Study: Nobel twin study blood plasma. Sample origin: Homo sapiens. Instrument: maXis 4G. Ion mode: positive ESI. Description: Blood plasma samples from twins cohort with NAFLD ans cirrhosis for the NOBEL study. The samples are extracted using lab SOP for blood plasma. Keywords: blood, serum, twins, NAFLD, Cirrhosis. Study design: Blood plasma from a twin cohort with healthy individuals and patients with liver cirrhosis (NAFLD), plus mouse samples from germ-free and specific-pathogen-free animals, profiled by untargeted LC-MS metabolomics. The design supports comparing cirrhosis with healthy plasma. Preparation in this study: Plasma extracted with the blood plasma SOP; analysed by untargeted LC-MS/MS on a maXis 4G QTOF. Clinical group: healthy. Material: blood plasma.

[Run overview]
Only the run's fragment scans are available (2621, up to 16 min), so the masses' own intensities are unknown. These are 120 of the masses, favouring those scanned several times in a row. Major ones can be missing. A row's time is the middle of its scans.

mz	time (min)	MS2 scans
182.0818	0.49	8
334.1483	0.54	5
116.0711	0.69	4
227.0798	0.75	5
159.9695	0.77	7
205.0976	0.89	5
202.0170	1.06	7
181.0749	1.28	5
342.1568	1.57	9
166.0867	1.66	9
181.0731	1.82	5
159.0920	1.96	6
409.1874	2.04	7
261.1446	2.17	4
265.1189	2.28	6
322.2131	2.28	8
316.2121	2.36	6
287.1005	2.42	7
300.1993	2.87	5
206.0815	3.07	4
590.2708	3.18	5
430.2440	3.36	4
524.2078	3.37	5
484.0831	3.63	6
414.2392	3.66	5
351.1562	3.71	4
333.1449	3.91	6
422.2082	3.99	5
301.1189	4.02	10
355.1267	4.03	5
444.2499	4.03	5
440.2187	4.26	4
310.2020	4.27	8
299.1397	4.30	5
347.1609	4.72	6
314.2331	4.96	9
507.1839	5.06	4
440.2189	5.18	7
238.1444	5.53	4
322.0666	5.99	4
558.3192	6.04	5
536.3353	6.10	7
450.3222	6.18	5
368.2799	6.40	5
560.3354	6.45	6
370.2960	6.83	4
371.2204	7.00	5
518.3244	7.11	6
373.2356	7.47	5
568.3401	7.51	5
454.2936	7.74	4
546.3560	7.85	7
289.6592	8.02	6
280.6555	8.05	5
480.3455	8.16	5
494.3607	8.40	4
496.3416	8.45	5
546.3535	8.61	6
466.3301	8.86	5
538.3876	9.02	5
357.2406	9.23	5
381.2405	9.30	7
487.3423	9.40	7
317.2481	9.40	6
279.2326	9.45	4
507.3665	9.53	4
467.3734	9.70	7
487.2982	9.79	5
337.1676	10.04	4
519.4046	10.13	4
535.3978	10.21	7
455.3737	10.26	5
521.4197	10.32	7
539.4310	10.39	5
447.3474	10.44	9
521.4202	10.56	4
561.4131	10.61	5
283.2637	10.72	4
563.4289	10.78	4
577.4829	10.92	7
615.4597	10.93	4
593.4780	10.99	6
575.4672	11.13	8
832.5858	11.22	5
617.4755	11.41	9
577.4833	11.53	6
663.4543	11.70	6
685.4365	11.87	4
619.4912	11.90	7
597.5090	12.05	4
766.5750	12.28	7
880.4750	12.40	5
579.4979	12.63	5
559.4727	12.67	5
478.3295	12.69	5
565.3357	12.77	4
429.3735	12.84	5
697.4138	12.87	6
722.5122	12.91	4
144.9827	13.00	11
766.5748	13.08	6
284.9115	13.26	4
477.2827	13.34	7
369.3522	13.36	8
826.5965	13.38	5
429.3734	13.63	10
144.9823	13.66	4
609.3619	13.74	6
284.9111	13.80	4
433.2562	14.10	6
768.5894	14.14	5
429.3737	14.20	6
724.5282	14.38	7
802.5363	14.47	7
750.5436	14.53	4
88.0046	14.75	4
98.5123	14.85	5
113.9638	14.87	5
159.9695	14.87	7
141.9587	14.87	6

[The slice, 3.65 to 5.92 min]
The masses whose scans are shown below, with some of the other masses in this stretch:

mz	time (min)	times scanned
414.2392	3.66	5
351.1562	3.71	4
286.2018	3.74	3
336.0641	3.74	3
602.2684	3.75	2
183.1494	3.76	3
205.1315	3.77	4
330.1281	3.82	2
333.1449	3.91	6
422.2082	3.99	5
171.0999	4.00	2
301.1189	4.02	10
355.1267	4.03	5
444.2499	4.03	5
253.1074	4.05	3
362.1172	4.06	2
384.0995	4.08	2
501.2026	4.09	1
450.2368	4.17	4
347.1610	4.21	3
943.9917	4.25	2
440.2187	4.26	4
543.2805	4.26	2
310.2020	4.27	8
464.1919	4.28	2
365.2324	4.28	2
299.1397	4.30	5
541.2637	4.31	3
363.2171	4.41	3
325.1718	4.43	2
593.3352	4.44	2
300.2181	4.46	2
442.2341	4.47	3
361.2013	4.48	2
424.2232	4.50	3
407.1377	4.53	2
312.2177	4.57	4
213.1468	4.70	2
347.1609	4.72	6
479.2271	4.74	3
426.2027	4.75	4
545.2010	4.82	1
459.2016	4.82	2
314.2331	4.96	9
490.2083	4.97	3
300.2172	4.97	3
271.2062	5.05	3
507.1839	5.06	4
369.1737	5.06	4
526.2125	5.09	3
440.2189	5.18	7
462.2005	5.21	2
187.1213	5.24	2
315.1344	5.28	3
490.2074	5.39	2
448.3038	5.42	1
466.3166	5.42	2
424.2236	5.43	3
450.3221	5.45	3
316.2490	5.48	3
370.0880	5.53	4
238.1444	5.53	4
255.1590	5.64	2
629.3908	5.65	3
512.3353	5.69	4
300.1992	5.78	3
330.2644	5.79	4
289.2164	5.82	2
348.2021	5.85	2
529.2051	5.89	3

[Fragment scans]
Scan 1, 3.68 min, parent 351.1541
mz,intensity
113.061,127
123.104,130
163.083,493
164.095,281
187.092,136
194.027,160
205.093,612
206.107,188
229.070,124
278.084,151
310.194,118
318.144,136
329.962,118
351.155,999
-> Tentative composition C17H23N2O6+. A better scan would help confirm this.

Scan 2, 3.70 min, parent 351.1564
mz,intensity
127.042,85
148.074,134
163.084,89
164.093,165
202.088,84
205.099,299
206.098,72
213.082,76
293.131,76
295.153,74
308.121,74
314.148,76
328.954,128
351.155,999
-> Tentative composition C17H23N2O6+. A better scan would help confirm this.

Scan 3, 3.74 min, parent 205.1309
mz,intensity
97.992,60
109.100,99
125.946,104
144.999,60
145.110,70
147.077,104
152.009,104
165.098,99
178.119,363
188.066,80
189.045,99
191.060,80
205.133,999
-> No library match. Formula: undetermined. Mass differences fit HCN to 178.119, C2H4O2 to 145.110.

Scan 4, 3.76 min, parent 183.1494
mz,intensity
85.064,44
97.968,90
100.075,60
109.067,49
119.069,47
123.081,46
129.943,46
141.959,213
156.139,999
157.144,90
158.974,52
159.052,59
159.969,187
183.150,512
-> Likely formula C10H18N2O ([M+H]+, ion C10H19N2O+). A better scan would help confirm this.
Peak assignments: 85.064: C5H9O+ (C5H10N2 lost); 100.075: C5H10NO+ (C5H9N lost); 123.081: C8H11O+ (C2H8N2 lost); 156.139: C9H18NO+ (HCN lost); 183.150: precursor

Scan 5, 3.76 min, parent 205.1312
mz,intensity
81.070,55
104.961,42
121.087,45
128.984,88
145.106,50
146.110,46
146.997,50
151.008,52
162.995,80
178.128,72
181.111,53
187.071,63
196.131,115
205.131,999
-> Appears at about the same time as scan 4, and together they fit one molecule, C10H18N2O, as [M+H]+ there and [M+Na]+ here. The ion is then C10H18N2NaO+.

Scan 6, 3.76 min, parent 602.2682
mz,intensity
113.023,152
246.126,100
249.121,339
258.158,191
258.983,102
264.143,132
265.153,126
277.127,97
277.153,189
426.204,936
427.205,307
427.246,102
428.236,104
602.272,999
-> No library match. Formula: undetermined. By mass alone: 113.023 C5H5O3+.

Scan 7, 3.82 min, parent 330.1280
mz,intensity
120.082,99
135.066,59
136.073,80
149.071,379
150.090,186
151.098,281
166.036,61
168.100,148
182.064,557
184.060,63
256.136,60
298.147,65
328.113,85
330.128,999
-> Tentatively Ufiprazole, COc1ccc2nc(SCc3ncc(C)c(OC)c3C)[nH]c2c1 (C17H19N3O2S, [M+H]+). Class: Benzimidazoles.
Peak assignments: 120.082: C8H10N+; 149.071: C8H9N2O+; 151.098: C9H13NO+•; 182.064: C9H12NOS+; 330.128: precursor
Structure candidates for C17H19N3O2S [M+H]+, most likely first: 58% Ufiprazole, COc1ccc2nc(SCc3ncc(C)c(OC)c3C)[nH]c2c1; 42% none of these

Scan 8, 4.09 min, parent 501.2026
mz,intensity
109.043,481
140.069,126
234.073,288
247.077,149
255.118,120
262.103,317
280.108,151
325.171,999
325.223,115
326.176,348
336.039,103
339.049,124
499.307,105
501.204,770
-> Likely formula C26H29FN2O7 ([M+H]+, ion C26H30FN2O7+). A better scan would help confirm this.
Peak assignments: 262.103: C18H13FN+; 325.171: C20H22FN2O+; 336.039: C14H9FN2O7+•; 501.204: precursor

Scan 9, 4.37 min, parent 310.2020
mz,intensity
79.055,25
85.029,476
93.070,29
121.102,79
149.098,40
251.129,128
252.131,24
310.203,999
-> Composition C17H28NO4+; not identified further. Class: Fatty Acyls.
Peak assignments: 79.055: C6H7+; 85.029: C4H5O2+; 93.070: C7H9+; 121.102: C9H13+; 251.129: C14H19O4+ (C3H9N lost); 310.203: precursor

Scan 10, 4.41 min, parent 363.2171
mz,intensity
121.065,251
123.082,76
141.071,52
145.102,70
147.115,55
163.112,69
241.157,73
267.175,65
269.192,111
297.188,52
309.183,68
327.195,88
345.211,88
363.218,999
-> Likely Hydrocortisone, CC12CCC(=O)C=C1CCC1C2C(O)CC2(C)C1CCC2(O)C(=O)CO or a close isomer (C21H30O5, [M+H]+).

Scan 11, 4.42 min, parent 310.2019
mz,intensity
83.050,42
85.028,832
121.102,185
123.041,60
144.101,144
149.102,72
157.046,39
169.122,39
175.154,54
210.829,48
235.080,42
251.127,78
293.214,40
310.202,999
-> acylcarnitine; CAR 10:3; C17H27NO4; [M+H]+.
Peak assignments: 83.050: C5H7O+; 85.028: C4H5O2+; 121.102: C9H13+; 169.122: C10H17O2+; 310.202: precursor

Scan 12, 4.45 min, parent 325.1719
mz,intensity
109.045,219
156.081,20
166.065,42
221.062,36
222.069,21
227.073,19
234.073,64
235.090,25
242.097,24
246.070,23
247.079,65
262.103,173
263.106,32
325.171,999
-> [M+H]+, C20H21FN2O, CN(C)CCCC1(c2ccc(F)cc2)OCc2cc(C#N)ccc21, Citalopram [level 2]. Compound class: Benzenoids > Benzene and substituted derivatives.
Peak assignments: 109.045: C7H6F+ fluorobenzyl; 166.065: C12H8N+; 242.097: C15H13FNO+ (C5H9N lost); 247.079: C17H10FN+•; 262.103: C18H13FN+; 325.171: precursor

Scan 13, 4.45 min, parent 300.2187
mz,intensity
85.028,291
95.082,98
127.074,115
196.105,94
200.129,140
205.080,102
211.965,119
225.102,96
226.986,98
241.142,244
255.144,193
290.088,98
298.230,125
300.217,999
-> Tentative composition C16H30NO4+. A better scan would help confirm this.

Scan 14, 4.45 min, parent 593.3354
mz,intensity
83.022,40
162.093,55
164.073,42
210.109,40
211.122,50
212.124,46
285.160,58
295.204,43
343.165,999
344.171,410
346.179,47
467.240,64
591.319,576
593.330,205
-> Likely formula C33H44N4O6 ([M+H]+, ion C33H45N4O6+). Class: Tetrapyrroles and derivatives. A better scan would help confirm this.
Peak assignments: 210.109: C6H16N3O5+; 212.124: C6H18N3O5+; 285.160: C17H21N2O2+; 343.165: C19H23N2O4+; 593.330: precursor
Structure candidates for C33H44N4O6 [M+H]+, most likely first: 10% CCC1=C(C)C(=O)NC1CC1=NC(=Cc2[nH]c(CC3NC(=O)C(CC)C3C)c(C)c2CCC(=O)O)C(CCC(=O)O)=C1C (in silico); 3% CCC=C(C)C(Cc1[nH]c(C=C2N=C(CC3NC(=O)C(C)=C3CC)C(C)=C2CCC(=O)O)c(CCC(=O)O)c1C)NC=O; 87% none of these

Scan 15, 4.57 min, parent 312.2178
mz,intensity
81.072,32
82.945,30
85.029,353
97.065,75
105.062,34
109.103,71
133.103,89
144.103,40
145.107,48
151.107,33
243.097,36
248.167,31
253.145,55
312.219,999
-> CAR 10:2, C17H29NO4, [M+H]+; acylcarnitine by its class-specific fragments.
Peak assignments: 85.029: C4H5O2+; 97.065: C6H9O+; 253.145: C14H21O4+ (C3H9N lost); 312.219: precursor

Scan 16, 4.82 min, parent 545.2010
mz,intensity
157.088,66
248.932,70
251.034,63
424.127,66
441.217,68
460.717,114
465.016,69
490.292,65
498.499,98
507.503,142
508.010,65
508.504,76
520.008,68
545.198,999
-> Tentative composition C26H34NaO11+. A better scan would help confirm this.

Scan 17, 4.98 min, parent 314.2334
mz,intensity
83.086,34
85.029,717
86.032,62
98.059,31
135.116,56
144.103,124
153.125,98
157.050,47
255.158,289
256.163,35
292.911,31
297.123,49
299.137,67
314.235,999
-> acylcarnitine; CAR 10:1; C17H31NO4; [M+H]+.
Peak assignments: 83.086: C6H11+; 85.029: C4H5O2+; 98.059: C5H8NO+; 135.116: C10H15+; 144.103: C7H14NO2+; 157.050: C7H9O4+; 314.235: precursor

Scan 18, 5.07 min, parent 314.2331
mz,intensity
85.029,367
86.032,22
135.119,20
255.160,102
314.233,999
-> Composition C17H32NO4+; not identified further. Class: Fatty Acyls.
Peak assignments: 85.029: C4H5O2+; 255.160: C14H23O4+ (C3H9N lost); 314.233: precursor

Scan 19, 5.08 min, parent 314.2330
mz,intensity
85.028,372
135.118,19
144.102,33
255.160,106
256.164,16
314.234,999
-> acylcarnitine; CAR 10:1; C17H31NO4; [M+H]+.
Peak assignments: 85.028: C4H5O2+; 135.118: C10H15+; 144.102: C7H14NO2+; 255.160: C14H23O4+ (C3H9N lost); 314.234: precursor

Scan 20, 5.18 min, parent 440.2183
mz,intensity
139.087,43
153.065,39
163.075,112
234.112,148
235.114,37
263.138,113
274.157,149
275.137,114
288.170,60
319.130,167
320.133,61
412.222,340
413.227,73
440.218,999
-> Tentative composition C24H30N3O5+.
Peak assignments: 139.087: C7H11N2O+; 163.075: C10H11O2+; 234.112: C13H16NO3+; 274.157: C17H22O3+•; 288.170: C16H22N3O2+; 319.130: C16H19N2O5+; 412.222: C23H30N3O4+ (CO lost); 440.218: precursor

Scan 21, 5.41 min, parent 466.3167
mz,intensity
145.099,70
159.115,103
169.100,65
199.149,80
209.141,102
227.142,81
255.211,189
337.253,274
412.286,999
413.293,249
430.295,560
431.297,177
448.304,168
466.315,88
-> C26H43NO6, [M+H]+: glycocholic acid or an isomer (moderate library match). OC(=O)CNC(=O)CCC(C)C1CCC2C3C(O)CC4CC(O)CCC4(C)C3CC(O)C12C. Belongs to Lipids and lipid-like molecules > Steroids and steroid derivatives.
Peak assignments: 199.149: C15H19+; 337.253: C24H33O+; 412.286: C26H38NO3+ (3 H2O lost); 413.293: C26H39NO3+•; 430.295: C26H40NO4+ (2 H2O lost); 466.315: precursor

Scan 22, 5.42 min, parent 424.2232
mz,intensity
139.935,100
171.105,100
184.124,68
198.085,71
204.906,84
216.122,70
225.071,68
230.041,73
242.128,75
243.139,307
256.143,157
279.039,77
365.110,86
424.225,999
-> Composition C24H30N3O4+; not identified further. A better scan would help confirm this.

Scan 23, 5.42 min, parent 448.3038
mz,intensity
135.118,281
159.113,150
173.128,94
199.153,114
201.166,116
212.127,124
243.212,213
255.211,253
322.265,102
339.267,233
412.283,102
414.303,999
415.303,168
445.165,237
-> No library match. Formula: undetermined. Mass differences fit 2 H2O to 412.283.

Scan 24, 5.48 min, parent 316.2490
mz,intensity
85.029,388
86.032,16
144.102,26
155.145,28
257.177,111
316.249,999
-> CAR 10:0, C17H33NO4, [M+H]+; acylcarnitine by its class-specific fragments.
Peak assignments: 85.029: C4H5O2+; 144.102: C7H14NO2+; 316.249: precursor

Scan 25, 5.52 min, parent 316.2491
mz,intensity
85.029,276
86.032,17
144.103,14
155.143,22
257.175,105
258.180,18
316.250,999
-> acylcarnitine; CAR 10:0; C17H33NO4; [M+H]+.
Peak assignments: 85.029: C4H5O2+; 144.103: C7H14NO2+; 155.143: C10H19O+; 257.175: C14H25O4+ (C3H9N lost); 316.250: precursor

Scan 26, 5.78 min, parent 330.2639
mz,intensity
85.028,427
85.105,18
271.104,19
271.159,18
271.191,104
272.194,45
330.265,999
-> Composition C18H36NO4+; not identified further. Class: Fatty Acyls.
Peak assignments: 85.028: C4H5O2+; 271.191: C15H27O4+ (C3H9N lost); 330.265: precursor

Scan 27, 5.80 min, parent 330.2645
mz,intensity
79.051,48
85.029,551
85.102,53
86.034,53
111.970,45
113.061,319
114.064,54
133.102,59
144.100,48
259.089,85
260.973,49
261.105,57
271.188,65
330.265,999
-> Tentative composition C18H36NO4+. Class: Fatty Acyls.
Peak assignments: 85.029: C4H5O2+; 133.102: C10H13+; 330.265: precursor

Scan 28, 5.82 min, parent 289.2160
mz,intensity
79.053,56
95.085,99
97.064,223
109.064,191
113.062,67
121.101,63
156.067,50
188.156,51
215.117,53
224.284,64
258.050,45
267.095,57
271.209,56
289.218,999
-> Composition C19H29O2+; not identified further.

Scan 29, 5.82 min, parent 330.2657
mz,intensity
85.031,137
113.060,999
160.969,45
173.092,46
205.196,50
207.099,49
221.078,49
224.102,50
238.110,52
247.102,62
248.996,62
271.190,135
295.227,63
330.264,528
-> Tentative composition C18H36NO4+. A better scan would help confirm this.
Peak assignments: 113.060: C6H9O2+; 205.196: C15H25+; 271.190: C15H27O4+ (C3H9N lost); 295.227: C18H31O3+ (H2O + NH3 lost); 330.264: precursor

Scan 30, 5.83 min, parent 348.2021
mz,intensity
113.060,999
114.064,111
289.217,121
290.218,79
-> Composition C16H30NO7+; not identified further. Class: Carboxylic acids and derivatives.
Peak assignments: 113.060: C6H9O2+

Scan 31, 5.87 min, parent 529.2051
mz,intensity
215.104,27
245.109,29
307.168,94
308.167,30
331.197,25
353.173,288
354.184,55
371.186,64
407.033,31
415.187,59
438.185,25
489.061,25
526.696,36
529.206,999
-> Composition C26H34NaO10+; not identified further.
Peak assignments: 215.104: C12H16NaO2+; 307.168: C19H24NaO2+; 353.173: C20H26NaO4+; 354.184: C22H26O4+•; 371.186: C22H27O5+; 529.206: precursor

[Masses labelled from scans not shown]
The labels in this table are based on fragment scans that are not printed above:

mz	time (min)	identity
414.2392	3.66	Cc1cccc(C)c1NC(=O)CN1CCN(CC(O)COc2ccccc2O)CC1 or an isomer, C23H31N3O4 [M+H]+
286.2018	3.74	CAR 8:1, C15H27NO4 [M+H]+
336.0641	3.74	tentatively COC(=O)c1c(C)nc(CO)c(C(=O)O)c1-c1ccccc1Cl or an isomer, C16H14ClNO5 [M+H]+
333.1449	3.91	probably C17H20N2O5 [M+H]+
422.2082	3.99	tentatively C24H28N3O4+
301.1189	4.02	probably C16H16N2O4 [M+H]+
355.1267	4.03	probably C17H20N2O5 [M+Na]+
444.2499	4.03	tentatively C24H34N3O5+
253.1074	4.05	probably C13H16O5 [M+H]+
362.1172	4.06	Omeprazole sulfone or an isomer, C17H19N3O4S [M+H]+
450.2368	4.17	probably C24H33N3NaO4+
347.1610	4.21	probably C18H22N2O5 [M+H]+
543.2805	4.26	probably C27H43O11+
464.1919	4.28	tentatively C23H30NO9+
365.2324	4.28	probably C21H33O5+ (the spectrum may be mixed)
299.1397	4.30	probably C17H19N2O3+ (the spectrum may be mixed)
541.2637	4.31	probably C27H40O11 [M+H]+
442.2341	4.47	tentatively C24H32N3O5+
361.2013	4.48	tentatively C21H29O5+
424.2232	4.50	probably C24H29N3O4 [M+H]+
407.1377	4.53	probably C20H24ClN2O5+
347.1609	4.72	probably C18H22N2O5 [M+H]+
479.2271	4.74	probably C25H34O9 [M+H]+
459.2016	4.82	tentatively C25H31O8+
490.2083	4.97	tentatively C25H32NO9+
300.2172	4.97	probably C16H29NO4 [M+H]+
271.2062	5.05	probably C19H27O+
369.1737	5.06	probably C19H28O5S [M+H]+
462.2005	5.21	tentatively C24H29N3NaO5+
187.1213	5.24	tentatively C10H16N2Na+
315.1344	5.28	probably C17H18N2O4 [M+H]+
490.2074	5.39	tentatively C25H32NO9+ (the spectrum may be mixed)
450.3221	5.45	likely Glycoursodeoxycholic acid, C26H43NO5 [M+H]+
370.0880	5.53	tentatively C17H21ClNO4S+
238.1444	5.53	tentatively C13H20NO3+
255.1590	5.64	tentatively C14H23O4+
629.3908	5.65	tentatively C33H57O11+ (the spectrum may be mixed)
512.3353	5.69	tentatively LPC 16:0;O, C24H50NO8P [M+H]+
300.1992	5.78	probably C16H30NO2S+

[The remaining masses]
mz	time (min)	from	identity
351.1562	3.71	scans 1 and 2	tentatively C17H23N2O6+
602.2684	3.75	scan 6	unknown
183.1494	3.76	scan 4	probably C10H18N2O [M+H]+
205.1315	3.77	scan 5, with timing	probably [M+Na]+ of the molecule that gives 183.1494 (C10H18N2O)
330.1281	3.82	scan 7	tentatively Ufiprazole, C17H19N3O2S [M+H]+
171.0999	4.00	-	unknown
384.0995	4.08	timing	probably [M+Na]+ of the molecule that gives 362.1172 (Omeprazole sulfone or an isomer)
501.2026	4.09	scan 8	probably C26H29FN2O7 [M+H]+
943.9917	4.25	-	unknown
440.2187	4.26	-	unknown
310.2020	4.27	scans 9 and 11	CAR 10:3, C17H27NO4 [M+H]+
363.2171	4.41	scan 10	likely Hydrocortisone or an isomer, C21H30O5 [M+H]+
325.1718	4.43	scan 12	putatively Citalopram, C20H21FN2O [M+H]+
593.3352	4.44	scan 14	probably C33H44N4O6 [M+H]+
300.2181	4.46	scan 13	tentatively C16H30NO4+
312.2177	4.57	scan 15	CAR 10:2, C17H29NO4 [M+H]+
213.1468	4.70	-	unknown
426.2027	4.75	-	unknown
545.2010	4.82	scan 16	tentatively C26H34NaO11+
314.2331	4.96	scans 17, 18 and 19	CAR 10:1, C17H31NO4 [M+H]+
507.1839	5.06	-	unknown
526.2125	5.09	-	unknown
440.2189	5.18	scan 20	tentatively C24H30N3O5+
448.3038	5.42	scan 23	unknown
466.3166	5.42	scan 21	tentatively glycocholic acid or an isomer, C26H43NO6 [M+H]+
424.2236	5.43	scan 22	probably C24H30N3O4+
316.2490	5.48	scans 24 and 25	CAR 10:0, C17H33NO4 [M+H]+
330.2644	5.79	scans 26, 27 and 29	C18H36NO4+
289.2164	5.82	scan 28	probably C19H29O2+
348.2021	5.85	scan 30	C16H30NO7+
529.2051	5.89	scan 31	C26H34NaO10+

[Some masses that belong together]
- At 3.76 min, 2 masses probably come from one molecule, C10H18N2O: 183.1494 [M+H]+ and 205.1315 [M+Na]+.
- At 4.06 min, 2 masses probably come from one molecule, Omeprazole sulfone or an isomer (C17H19N3O4S): 362.1172 [M+H]+ and 384.0995 [M+Na]+.